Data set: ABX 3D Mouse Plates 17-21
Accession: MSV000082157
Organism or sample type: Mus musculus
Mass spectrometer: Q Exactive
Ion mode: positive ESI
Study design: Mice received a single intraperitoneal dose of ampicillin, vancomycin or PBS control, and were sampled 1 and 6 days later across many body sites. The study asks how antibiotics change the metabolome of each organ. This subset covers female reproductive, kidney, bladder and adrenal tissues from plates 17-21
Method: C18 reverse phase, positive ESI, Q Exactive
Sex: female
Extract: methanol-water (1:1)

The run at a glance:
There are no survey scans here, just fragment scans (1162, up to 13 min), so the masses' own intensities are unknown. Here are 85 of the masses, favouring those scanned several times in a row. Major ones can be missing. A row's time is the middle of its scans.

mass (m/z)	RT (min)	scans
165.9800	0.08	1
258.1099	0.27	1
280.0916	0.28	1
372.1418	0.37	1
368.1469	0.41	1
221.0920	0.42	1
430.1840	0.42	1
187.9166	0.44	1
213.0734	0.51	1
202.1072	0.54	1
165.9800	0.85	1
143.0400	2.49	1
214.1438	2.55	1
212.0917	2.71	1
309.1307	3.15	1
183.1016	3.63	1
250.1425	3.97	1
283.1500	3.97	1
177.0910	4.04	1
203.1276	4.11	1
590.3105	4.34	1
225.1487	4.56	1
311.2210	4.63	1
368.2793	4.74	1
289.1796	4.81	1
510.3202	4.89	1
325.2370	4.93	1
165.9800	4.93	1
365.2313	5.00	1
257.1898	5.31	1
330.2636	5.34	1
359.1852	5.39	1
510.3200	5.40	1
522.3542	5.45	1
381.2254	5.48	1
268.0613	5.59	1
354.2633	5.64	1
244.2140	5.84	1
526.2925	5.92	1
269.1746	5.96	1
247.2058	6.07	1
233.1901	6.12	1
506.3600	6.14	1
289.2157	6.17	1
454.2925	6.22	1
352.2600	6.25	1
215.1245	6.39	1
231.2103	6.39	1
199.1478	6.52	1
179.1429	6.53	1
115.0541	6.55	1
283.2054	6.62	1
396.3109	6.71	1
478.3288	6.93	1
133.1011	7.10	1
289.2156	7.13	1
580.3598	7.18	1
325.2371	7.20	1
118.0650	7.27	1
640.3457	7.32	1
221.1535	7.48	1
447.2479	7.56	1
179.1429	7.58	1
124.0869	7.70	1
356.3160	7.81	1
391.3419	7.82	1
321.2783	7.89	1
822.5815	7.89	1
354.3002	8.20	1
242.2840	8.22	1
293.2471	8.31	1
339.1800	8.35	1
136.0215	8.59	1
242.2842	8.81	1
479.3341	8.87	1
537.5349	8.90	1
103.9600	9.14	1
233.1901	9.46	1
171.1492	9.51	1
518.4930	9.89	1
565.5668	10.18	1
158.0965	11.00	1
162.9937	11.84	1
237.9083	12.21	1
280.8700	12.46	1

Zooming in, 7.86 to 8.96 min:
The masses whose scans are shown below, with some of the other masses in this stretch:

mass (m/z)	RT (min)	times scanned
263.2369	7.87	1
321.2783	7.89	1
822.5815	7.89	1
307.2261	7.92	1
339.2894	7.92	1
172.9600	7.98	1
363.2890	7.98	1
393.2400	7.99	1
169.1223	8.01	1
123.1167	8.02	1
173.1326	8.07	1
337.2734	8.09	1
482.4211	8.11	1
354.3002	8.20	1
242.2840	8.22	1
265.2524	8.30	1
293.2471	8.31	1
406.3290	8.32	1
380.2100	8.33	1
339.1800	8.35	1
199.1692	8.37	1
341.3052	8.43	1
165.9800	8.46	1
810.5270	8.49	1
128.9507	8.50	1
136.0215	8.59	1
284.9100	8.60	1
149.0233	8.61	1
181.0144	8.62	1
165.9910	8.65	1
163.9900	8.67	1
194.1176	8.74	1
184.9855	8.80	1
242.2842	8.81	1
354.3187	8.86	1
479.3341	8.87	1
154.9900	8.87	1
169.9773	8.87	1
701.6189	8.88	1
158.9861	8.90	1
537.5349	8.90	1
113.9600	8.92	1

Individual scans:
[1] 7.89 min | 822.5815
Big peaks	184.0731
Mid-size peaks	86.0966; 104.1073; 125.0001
Low-mass fragments fit 104.1073 C5H14NO+, 86.0966 C5H12N+.

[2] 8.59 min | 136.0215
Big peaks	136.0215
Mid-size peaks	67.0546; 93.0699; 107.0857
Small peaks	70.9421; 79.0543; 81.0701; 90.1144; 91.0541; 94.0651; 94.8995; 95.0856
Reads as inorganic or metal-containing ion. This scan alone may not settle the call.

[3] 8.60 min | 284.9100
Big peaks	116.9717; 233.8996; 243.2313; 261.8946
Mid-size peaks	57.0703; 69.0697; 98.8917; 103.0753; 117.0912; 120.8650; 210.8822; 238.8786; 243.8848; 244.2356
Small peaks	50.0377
Reads as inorganic or metal-containing ion. This scan alone may not settle the call.

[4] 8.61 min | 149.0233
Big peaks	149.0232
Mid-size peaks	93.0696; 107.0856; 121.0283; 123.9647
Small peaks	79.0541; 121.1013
Ion formula C8H5O3+; adduct and structure open.

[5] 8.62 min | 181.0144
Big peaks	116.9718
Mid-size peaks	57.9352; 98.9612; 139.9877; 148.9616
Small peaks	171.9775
Reads as inorganic or metal-containing ion.

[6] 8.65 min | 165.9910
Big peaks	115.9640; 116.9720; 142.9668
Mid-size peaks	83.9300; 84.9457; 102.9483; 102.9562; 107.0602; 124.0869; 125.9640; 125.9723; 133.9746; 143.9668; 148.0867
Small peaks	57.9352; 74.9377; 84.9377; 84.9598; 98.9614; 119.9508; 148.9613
Reads as inorganic or metal-containing ion.

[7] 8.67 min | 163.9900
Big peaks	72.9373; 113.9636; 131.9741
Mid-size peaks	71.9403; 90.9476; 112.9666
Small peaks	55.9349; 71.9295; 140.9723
Reads as inorganic or metal-containing ion.

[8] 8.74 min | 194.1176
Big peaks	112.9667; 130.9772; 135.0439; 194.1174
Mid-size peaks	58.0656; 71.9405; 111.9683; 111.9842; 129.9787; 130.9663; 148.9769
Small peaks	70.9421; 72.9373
Ion formula C11H16NO2+; adduct and structure open. Much of the strong signal is not assigned to this ion.

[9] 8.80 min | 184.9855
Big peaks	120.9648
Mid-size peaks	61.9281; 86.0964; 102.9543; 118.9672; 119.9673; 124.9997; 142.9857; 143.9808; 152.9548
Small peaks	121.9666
Reads as inorganic or metal-containing ion.

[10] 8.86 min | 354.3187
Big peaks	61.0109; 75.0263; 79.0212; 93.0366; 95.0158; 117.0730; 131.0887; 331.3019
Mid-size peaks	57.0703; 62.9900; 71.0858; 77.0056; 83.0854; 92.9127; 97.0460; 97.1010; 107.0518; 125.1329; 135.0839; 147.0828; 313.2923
Low-mass fragments fit 125.1329 C9H17+, 97.1010 C7H13+, 83.0854 C6H11+, 71.0858 C5H11+, 57.0703 C4H9+.

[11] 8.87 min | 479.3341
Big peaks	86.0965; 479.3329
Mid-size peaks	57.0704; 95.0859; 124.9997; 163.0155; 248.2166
Low-mass fragments fit 95.0859 C7H11+, 86.0965 C5H12N+, 57.0704 C4H9+. Possible markers: 86.0965 (leucine or isoleucine immonium).

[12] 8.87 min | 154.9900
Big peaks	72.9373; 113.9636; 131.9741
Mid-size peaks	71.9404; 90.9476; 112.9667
Reads as inorganic or metal-containing ion.

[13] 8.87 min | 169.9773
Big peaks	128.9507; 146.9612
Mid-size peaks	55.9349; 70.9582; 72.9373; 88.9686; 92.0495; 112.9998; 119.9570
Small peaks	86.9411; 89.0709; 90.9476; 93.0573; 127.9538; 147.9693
Reads as inorganic or metal-containing ion.

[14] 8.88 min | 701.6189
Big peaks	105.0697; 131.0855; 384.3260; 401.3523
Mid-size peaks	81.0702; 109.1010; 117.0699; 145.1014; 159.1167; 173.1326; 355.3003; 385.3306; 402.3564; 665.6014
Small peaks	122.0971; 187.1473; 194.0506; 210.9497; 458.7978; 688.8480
Tentatively CCCCCCC(O)CCCCCCCCCCC(=O)NCc1cccc(CNC(=O)CCCCCCCCCCC(O)CCCCCC)c1 or a related isomer (C44H80N2O4, [M+H]+). Likely class: Fatty Acyls.
Peak formulas, by exact mass:
  m/z 401.3523 C26H45N2O+
  m/z 384.3260 C26H42NO+
  m/z 355.3003 C25H39O+
  m/z 187.1473 C14H19+
  m/z 173.1326 C13H17+
  m/z 159.1167 C12H15+
  m/z 145.1014 C11H13+
  m/z 131.0855 C10H11+
  m/z 122.0971 C8H12N+
  m/z 117.0699 C9H9+
  m/z 109.1010 C8H13+
  m/z 105.0697 C8H9+
  m/z 81.0702 C6H9+

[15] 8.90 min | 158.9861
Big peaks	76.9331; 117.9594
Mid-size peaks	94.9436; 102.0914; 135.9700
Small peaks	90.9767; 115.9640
Reads as inorganic or metal-containing ion.

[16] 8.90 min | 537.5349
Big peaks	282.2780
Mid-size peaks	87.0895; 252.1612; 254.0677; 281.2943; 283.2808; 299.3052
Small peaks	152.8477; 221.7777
Tentatively N-[2-(hexadecanoylamino)ethyl]hexadecanamide, CCCCCCCCCCCCCCCC(=O)NCCNC(=O)CCCCCCCCCCCCCCC or a related isomer (C34H68N2O2, [M+H]+). Likely class: Fatty Acyls.
Chance of each structure for C34H68N2O2 [M+H]+:
  N-[2-(hexadecanoylamino)ethyl]hexadecanamide, CCCCCCCCCCCCCCCC(=O)NCCNC(=O)CCCCCCCCCCCCCCC (0.39)
  something else (0.61)
Peak formulas, by exact mass:
  m/z 299.3052 C18H39N2O+
  m/z 282.2780 C18H36NO+
  m/z 281.2943 C18H37N2+

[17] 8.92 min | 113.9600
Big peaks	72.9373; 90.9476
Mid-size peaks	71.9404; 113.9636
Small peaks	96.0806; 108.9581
Reads as inorganic or metal-containing ion.

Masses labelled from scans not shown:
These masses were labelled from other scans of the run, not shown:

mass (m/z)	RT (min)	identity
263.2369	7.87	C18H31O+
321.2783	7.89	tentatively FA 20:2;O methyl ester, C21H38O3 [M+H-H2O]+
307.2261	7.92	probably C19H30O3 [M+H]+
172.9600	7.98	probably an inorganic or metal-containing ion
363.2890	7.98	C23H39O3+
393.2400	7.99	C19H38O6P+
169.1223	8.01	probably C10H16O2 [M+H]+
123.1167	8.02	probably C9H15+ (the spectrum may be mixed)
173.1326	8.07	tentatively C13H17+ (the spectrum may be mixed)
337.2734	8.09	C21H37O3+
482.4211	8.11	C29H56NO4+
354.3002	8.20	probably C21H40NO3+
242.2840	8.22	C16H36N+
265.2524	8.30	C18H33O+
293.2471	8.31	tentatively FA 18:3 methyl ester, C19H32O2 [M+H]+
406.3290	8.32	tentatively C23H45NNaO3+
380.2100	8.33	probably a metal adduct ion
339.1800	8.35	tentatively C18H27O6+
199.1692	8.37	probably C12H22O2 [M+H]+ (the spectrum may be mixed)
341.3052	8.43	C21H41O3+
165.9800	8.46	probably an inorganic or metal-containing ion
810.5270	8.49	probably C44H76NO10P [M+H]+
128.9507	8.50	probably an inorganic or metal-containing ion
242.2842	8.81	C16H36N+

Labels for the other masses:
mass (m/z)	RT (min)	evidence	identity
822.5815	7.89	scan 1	unlabelled
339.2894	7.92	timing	probably [M+H]+ of the molecule that gives 321.2783 (tentatively FA 20:2;O methyl ester)
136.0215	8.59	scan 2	probably an inorganic or metal-containing ion
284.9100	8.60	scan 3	probably an inorganic or metal-containing ion
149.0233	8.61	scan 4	probably C8H5O3+
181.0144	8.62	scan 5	probably an inorganic or metal-containing ion
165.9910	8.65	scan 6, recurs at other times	probably an inorganic or metal-containing ion (perhaps background, or a peak's tail)
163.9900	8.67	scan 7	probably an inorganic or metal-containing ion
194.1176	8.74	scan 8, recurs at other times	probably C11H16NO2+ (the spectrum may be mixed) (perhaps background, or a peak's tail)
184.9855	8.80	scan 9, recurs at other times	probably an inorganic or metal-containing ion (perhaps background, or a peak's tail)
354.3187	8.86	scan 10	unlabelled
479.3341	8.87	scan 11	unlabelled
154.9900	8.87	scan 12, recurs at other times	probably an inorganic or metal-containing ion (perhaps background, or a peak's tail)
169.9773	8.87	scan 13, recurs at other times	probably an inorganic or metal-containing ion (perhaps background, or a peak's tail)
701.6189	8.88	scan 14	tentatively CCCCCCC(O)CCCCCCCCCCC(=O)NCc1cccc(CNC(=O)CCCCCCCCCCC(O)CCCCCC)c1 or an isomer, C44H80N2O4 [M+H]+, usually a lab contaminant
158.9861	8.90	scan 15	probably an inorganic or metal-containing ion
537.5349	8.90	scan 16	tentatively N-[2-(hexadecanoylamino)ethyl]hexadecanamide or an isomer, C34H68N2O2 [M+H]+, usually a lab contaminant
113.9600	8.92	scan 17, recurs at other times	probably an inorganic or metal-containing ion (perhaps background, or a peak's tail)

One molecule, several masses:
- At 7.89 min, 2 masses probably come from one molecule, tentatively FA 20:2;O methyl ester (C21H38O3): 321.2783 [M+H-H2O]+ and 339.2894 [M+H]+.